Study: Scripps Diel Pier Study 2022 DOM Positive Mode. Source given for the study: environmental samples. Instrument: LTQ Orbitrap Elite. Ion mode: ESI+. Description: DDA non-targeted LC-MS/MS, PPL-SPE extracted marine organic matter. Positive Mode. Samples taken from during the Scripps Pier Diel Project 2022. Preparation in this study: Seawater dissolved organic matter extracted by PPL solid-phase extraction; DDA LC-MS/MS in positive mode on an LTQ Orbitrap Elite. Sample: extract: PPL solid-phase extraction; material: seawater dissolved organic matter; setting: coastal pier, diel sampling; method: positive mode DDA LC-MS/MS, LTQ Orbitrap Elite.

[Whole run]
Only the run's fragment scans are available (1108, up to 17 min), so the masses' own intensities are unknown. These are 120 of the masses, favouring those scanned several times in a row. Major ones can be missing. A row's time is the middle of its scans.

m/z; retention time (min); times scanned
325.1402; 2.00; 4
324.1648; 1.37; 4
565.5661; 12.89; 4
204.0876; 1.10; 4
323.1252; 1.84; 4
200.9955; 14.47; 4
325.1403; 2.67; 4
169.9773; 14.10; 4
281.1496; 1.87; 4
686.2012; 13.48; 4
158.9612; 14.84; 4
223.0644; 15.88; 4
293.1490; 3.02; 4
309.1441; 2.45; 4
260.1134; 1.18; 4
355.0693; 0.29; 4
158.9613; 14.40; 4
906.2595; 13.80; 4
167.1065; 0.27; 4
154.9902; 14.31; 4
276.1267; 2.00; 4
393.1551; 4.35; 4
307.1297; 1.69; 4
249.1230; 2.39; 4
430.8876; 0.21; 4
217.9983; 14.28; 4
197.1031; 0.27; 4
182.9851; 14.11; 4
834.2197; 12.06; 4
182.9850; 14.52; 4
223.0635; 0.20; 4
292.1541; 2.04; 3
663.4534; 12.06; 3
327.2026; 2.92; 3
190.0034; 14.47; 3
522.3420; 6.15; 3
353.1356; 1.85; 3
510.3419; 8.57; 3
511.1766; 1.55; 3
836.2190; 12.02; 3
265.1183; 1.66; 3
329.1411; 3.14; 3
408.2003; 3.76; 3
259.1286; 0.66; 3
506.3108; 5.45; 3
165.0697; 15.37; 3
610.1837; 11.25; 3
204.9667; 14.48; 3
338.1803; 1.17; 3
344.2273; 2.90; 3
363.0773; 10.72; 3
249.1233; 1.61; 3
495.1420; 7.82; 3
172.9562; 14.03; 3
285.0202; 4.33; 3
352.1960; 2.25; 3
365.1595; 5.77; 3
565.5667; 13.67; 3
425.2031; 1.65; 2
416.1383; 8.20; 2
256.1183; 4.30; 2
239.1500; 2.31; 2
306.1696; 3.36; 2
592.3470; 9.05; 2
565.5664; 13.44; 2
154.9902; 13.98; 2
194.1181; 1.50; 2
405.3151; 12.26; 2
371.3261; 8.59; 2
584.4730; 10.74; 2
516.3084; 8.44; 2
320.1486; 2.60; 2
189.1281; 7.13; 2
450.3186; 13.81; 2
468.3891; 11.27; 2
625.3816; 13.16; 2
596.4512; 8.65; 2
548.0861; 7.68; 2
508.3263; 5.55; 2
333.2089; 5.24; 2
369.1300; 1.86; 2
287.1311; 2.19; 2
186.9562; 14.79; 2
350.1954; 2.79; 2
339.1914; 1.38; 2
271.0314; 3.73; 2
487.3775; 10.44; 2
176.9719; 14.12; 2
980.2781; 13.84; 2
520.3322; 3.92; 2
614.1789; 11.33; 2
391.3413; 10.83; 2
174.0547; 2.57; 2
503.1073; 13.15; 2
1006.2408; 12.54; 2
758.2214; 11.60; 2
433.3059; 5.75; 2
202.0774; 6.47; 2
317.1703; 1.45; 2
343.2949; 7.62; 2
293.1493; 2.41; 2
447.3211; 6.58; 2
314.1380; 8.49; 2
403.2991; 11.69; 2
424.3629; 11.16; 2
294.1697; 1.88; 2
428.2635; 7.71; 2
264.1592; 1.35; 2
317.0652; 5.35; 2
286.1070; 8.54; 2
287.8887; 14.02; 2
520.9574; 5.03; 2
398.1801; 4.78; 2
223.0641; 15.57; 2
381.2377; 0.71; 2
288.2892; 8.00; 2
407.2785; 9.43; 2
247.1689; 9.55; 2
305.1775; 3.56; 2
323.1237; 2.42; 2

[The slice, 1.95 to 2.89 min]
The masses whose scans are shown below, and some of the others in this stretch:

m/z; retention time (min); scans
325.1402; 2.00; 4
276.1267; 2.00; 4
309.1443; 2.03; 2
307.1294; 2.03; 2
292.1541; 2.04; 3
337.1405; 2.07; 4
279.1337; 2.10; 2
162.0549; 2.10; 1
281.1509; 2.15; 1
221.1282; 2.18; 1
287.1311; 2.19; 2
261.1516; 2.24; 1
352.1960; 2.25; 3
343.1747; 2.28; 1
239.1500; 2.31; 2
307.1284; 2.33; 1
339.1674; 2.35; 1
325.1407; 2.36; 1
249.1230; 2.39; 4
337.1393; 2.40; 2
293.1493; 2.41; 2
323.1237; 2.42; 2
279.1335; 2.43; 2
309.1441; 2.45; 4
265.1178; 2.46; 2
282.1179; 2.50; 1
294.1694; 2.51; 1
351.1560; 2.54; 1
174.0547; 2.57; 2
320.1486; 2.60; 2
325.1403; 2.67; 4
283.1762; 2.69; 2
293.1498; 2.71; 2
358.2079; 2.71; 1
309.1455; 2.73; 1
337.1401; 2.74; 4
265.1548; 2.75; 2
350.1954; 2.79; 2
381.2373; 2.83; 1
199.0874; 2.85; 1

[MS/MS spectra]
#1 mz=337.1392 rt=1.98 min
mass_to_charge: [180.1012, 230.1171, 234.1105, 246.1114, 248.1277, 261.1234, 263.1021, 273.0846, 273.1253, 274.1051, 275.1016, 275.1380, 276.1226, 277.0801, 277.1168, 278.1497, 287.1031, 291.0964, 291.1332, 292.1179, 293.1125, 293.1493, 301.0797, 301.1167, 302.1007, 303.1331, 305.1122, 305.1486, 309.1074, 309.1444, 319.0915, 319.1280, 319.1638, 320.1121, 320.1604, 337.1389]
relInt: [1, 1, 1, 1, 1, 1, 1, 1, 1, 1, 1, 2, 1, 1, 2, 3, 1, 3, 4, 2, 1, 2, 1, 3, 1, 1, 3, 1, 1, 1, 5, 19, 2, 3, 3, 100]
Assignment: Ion formula probably C16H21N2O6+. (p = 0.85).
Assigned peaks:
- 263.1021 = C13H15N2O4+ (loss of C3H6O2)
- 275.1016 = C14H15N2O4+ (loss of C2H6O2)
- 275.1380 = C15H19N2O3+ (loss of CH2O3)
- 276.1226 = C15H18NO4+ (loss of CH3NO2)
- 277.0801 = C13H13N2O5+ (loss of C3H8O)
- 277.1168 = C14H17N2O4+ (loss of C2H4O2)
- 291.0964 = C14H15N2O5+ (loss of C2H6O)
- 291.1332 = C15H19N2O4+ (loss of CH2O2)
- 293.1125 = C14H17N2O5+ (loss of C2H4O)
- 293.1493 = C15H21N2O4+ (loss of CO2)
- 301.1167 = C16H17N2O4+ (loss of 2 H2O)
- 302.1007 = C16H16NO5+ (loss of H2O + NH3)
- 305.1122 = C15H17N2O5+ (loss of CH4O)
- 309.1074 = C14H17N2O6+ (loss of C2H4)
- 319.1280 = C16H19N2O5+ (loss of H2O)
- 320.1121 = C16H18NO6+ (loss of NH3)
- 337.1389 = precursor

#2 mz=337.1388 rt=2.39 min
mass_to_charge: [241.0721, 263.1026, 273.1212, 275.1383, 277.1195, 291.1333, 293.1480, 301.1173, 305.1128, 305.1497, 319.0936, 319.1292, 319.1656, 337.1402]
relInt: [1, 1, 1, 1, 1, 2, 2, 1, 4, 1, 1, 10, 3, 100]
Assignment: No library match. No confident formula. Neutral losses: CH4O to 305.1128, CO2 to 293.1480, CH2O2 to 291.1333.

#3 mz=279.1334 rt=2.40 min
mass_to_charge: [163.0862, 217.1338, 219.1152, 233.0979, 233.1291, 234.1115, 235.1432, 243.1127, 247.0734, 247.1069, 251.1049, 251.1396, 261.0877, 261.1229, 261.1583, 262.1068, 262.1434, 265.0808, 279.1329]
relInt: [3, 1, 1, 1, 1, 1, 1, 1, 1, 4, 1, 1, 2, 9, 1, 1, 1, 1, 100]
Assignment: Composition C14H19N2O4+; not identified further. (p = 0.99).
Assigned peaks:
- 163.0862 = C9H11N2O+
- 234.1115 = C13H16NO3+ (loss of CH3NO)
- 235.1432 = C13H19N2O2+ (loss of CO2)
- 243.1127 = C14H15N2O2+ (loss of 2 H2O)
- 247.1069 = C13H15N2O3+ (loss of CH4O)
- 261.1229 = C14H17N2O3+ (loss of H2O)
- 262.1068 = C14H16NO4+ (loss of NH3)
- 279.1329 = precursor

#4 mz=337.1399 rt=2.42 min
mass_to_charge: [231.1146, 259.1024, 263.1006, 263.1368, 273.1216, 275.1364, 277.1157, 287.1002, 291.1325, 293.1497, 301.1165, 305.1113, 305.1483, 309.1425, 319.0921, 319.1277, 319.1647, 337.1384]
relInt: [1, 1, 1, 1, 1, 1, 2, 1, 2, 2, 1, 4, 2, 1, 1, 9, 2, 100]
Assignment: Ion formula probably C16H21N2O6+. (p = 0.81).
Assigned peaks:
- 273.1216 = C15H17N2O3+ (loss of CH2O2 + H2O)
- 291.1325 = C15H19N2O4+ (loss of CH2O2)
- 301.1165 = C16H17N2O4+ (loss of 2 H2O)
- 305.1113 = C15H17N2O5+ (loss of CH4O)
- 309.1425 = C15H21N2O5+ (loss of CO)
- 319.1277 = C16H19N2O5+ (loss of H2O)
- 337.1384 = precursor

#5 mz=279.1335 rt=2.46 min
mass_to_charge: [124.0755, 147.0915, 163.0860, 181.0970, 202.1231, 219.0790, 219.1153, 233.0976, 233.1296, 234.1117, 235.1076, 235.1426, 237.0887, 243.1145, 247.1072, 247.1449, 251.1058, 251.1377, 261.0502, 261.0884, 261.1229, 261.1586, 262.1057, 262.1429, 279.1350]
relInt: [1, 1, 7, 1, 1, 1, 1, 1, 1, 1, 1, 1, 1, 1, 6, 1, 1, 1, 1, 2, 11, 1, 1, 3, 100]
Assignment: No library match. Candidate ion formulas, none certain: C14H19N2O4+, score 0.96. The first would be C14H18N2O4 as [M+H]+. Under C14H19N2O4+: fragment formulas: 262.1057 C14H16NO4+, 261.1229 C14H17N2O3+, 251.1377 C13H19N2O3+, 247.1072 C13H15N2O3+, 235.1426 C13H19N2O2+, 235.1076 C12H15N2O3+, 234.1117 C13H16NO3+, 181.0970 C9H13N2O2+, 163.0860 C9H11N2O+, 147.0915 C9H11N2+, 124.0755 C7H10NO+. Neutral losses: NH3 to 262.1057, H2O to 261.1229, CH4O to 247.1072.

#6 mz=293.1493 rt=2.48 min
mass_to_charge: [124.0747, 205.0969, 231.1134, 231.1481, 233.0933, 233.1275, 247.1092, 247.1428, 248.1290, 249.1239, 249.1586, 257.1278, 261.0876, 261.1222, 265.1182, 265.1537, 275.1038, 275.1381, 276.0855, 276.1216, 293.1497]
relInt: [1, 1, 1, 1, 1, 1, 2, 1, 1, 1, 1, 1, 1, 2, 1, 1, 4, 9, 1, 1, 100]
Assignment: [M+H]+ of C15H20N2O4; best candidate, uncertain: Epiderstatin, CC1CC(C)C(O)=NC1=CC(=O)CC1CC(=O)N=C(O)C1. (p = 0.56).
Structure candidates for C15H20N2O4 [M+H]+, most likely first:
- Epiderstatin, CC1CC(C)C(O)=NC1=CC(=O)CC1CC(=O)N=C(O)C1, p=56%
- CC1(C)CC(=N)C(=C(O)CC2CC(=O)NC(=O)C2)C(=O)C1, p=3%
- none of these, p=41%
Assigned peaks:
- 124.0747 = C7H10NO+
- 205.0969 = C11H13N2O2+ (loss of C4H8O2)
- 231.1481 = C14H19N2O+ (loss of CH2O3)
- 233.1275 = C13H17N2O2+ (loss of C2H4O2)
- 247.1428 = C14H19N2O2+ (loss of CH2O2)
- 249.1586 = C14H21N2O2+ (loss of CO2)
- 257.1278 = C15H17N2O2+ (loss of 2 H2O)
- 261.1222 = C14H17N2O3+ (loss of CH4O)
- 265.1182 = C13H17N2O4+ (loss of C2H4)
- 265.1537 = C14H21N2O3+ (loss of CO)
- 275.1381 = C15H19N2O3+ (loss of H2O)
- 276.1216 = C15H18NO4+ (loss of NH3)
- 293.1497 = precursor

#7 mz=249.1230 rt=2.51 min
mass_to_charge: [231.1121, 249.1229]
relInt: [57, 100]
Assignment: Ion C13H17N2O3+, likely [M+H]+ of C13H16N2O3; structure open. (p = 0.72).
Structure candidates for C13H16N2O3 [M+H]+, most likely first:
- CC1=C(N2CC2)C(=O)C(CCO)=C(N2CC2)C1=O, p=7%
- Cc1c(CO)c2c(n1C)C(=O)C=C(N(C)C)C2=O, p=7%
- none of these, p=86%
Assigned peaks:
- 231.1121 = C13H15N2O2+ (loss of H2O)
- 249.1229 = precursor

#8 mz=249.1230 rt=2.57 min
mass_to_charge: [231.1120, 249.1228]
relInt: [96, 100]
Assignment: Composition C13H17N2O3+; not identified further. (p = 0.96).
Assigned peaks:
- 231.1120 = C13H15N2O2+ (loss of H2O)
- 249.1228 = precursor

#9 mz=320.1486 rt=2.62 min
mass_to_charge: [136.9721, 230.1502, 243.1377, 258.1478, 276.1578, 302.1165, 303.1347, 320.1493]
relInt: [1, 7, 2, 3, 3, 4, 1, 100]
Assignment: Composition C17H22NO5+; not identified further.

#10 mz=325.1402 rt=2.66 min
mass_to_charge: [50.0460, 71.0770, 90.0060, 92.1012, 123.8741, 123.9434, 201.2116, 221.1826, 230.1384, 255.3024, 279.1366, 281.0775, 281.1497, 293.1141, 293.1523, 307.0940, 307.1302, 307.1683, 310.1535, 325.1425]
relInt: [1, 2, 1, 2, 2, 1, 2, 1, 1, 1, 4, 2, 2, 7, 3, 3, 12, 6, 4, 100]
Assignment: Ion formula probably C20H21O4+.

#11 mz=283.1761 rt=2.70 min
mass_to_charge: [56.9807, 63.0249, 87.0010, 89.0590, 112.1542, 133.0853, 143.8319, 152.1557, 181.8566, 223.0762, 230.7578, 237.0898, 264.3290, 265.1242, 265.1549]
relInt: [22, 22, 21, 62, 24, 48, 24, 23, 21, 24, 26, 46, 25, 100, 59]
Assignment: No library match. No confident formula. Small ions: 133.0853 C6H13O3+, 89.0590 C4H9O2+. Possible markers: 133.0853 (polyethylene glycol unit), 89.0590 (polyethylene glycol unit).

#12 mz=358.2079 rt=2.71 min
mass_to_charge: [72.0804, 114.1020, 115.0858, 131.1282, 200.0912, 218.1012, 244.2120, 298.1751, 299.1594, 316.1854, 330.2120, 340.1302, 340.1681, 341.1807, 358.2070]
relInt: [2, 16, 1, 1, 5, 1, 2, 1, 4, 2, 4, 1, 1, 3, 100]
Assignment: 3-[[(2S)-1-(4-carbamimidamidobutylamino)-4-methyl-1-oxopentan-2-yl]carbamoyl]oxirane-2-carboxylic acid, C15H27N5O5, [M+H]+, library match (level 2). SMILES CC(C)CC(NC(=O)C1OC1C(=O)O)C(=O)NCCCCN=C(N)N No standard was run, so an isomer is possible. Compound class: Epoxides.
Assigned peaks:
- 72.0804 = C4H10N+
- 114.1020 = C5H12N3+
- 115.0858 = C5H11N2O+
- 131.1282 = C5H15N4+
- 200.0912 = C9H14NO4+
- 218.1012 = C9H16NO5+
- 244.2120 = C11H26N5O+
- 298.1751 = C14H24N3O4+ (loss of CH4N2O)
- 299.1594 = C14H23N2O5+ (loss of CH5N3)
- 316.1854 = C14H26N3O5+ (loss of CH2N2)
- 330.2120 = C14H28N5O4+ (loss of CO)
- 341.1807 = C15H25N4O5+ (loss of NH3)
- 358.2070 = precursor

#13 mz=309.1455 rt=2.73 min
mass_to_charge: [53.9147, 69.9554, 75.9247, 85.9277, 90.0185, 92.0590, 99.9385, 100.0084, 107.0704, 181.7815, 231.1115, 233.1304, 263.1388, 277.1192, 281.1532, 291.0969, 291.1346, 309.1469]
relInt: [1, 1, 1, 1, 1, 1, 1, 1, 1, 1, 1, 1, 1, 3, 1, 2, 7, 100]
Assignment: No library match. Candidate ion formulas, none certain: C13H26O6P+, score 0.47. Neutral losses: H2O to 291.1346, CH4O to 277.1192, CH2O2 to 263.1388.

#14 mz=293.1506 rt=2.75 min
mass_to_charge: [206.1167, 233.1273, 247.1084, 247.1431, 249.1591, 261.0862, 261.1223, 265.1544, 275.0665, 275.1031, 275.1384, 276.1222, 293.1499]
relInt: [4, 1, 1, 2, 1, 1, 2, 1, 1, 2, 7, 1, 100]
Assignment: Ion C15H21N2O4+, likely [M+H]+ of C15H20N2O4; structure open. (p = 0.81).
Structure candidates for C15H20N2O4 [M+H]+, most likely first:
- Epiderstatin, CC1CC(C)C(O)=NC1=CC(=O)CC1CC(=O)N=C(O)C1, p=32%
- Bripiodionen, CC(C)C1OC(=C2C(=O)C(CC(N)=O)N=C2O)C=CC1C, p=10%
- none of these, p=58%
Assigned peaks:
- 206.1167 = C12H16NO2+ (loss of C3H5NO2)
- 233.1273 = C13H17N2O2+ (loss of C2H4O2)
- 247.1431 = C14H19N2O2+ (loss of CH2O2)
- 249.1591 = C14H21N2O2+ (loss of CO2)
- 261.1223 = C14H17N2O3+ (loss of CH4O)
- 265.1544 = C14H21N2O3+ (loss of CO)
- 275.1384 = C15H19N2O3+ (loss of H2O)
- 276.1222 = C15H18NO4+ (loss of NH3)
- 293.1499 = precursor

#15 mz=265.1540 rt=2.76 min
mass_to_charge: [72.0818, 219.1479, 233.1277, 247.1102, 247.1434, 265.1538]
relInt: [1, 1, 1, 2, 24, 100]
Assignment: Composition C14H21N2O3+; not identified further. (p = 1.00).
Assigned peaks:
- 247.1434 = C14H19N2O2+ (loss of H2O)
- 265.1538 = precursor

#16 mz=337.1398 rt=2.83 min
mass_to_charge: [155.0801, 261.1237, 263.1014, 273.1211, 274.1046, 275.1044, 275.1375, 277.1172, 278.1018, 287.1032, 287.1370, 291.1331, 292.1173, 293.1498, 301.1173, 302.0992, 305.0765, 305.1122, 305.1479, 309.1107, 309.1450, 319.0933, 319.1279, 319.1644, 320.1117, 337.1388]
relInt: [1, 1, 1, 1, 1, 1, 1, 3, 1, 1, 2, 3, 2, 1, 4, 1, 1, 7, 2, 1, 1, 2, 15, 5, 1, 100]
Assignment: Ion formula probably C16H21N2O6+. (p = 0.81).
Assigned peaks:
- 155.0801 = C7H11N2O2+
- 263.1014 = C13H15N2O4+ (loss of C3H6O2)
- 275.1375 = C15H19N2O3+ (loss of CH2O3)
- 277.1172 = C14H17N2O4+ (loss of C2H4O2)
- 278.1018 = C14H16NO5+ (loss of C2H5NO)
- 291.1331 = C15H19N2O4+ (loss of CH2O2)
- 292.1173 = C15H18NO5+ (loss of CH3NO)
- 301.1173 = C16H17N2O4+ (loss of 2 H2O)
- 305.1122 = C15H17N2O5+ (loss of CH4O)
- 319.1279 = C16H19N2O5+ (loss of H2O)
- 320.1117 = C16H18NO6+ (loss of NH3)
- 337.1388 = precursor

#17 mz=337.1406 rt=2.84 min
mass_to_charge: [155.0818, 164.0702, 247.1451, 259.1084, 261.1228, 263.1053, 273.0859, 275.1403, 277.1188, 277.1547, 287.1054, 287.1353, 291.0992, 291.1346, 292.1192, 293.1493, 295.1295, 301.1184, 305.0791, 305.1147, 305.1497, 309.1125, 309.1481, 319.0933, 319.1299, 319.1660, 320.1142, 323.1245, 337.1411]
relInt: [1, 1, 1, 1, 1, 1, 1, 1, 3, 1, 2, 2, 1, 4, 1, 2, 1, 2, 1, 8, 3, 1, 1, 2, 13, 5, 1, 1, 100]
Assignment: Ion formula probably C19H22NaO4+. This scan alone may not settle the call.

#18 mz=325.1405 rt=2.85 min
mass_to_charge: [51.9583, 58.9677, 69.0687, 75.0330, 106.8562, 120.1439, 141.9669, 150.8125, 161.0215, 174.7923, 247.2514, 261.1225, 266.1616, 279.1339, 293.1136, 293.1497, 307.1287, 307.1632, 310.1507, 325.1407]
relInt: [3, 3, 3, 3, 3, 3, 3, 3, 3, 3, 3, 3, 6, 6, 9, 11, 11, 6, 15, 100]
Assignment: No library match. No confident formula. Neutral losses: H2O to 307.1287, CH4O to 293.1136, CH2O2 to 279.1339.

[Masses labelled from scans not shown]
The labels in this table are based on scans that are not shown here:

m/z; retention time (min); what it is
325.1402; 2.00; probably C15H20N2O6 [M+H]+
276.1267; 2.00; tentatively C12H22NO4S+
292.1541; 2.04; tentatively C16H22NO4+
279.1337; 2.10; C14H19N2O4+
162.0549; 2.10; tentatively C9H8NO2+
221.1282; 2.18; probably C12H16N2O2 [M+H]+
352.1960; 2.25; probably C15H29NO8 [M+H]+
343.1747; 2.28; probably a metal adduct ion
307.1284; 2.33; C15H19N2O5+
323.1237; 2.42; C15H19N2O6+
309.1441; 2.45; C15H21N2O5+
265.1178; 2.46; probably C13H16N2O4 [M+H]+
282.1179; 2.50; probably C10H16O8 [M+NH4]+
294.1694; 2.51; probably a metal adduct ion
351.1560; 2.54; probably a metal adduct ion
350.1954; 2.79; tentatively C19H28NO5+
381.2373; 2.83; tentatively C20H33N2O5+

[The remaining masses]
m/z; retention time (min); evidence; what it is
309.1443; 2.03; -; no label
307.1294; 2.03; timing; probably [M+H-H2O]+ of the molecule that gives 325.1402 (C15H20N2O6)
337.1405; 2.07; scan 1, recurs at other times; tentatively C16H21N2O6+ (perhaps background, or a peak's tail)
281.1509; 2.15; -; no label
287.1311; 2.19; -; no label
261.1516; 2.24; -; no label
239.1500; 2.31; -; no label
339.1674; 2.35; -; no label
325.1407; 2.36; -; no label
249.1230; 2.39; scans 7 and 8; probably C13H16N2O3 [M+H]+
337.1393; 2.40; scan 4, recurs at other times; tentatively C16H21N2O6+ (perhaps background, or a peak's tail)
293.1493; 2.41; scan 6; tentatively Epiderstatin, C15H20N2O4 [M+H]+
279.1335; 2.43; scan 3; C14H19N2O4+
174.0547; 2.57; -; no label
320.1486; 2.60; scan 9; probably C17H22NO5+
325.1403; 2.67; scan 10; tentatively C20H21O4+
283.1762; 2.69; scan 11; no label
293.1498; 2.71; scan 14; probably C15H20N2O4 [M+H]+
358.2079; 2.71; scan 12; putatively 3-[[(2S)-1-(4-carbamimidamidobutylamino)-4-methyl-1-oxopentan-2-yl]carbamoyl]oxirane-2-carboxylic acid or an isomer, C15H27N5O5 [M+H]+, usually a lab contaminant
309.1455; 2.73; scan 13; no label
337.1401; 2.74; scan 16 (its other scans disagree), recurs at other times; tentatively C16H21N2O6+ (perhaps background, or a peak's tail)
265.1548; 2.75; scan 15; C14H21N2O3+
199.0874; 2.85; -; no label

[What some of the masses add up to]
- At 2.00 min, 2 masses probably come from one molecule, C15H20N2O6: 325.1402 [M+H]+ and 307.1294 [M+H-H2O]+.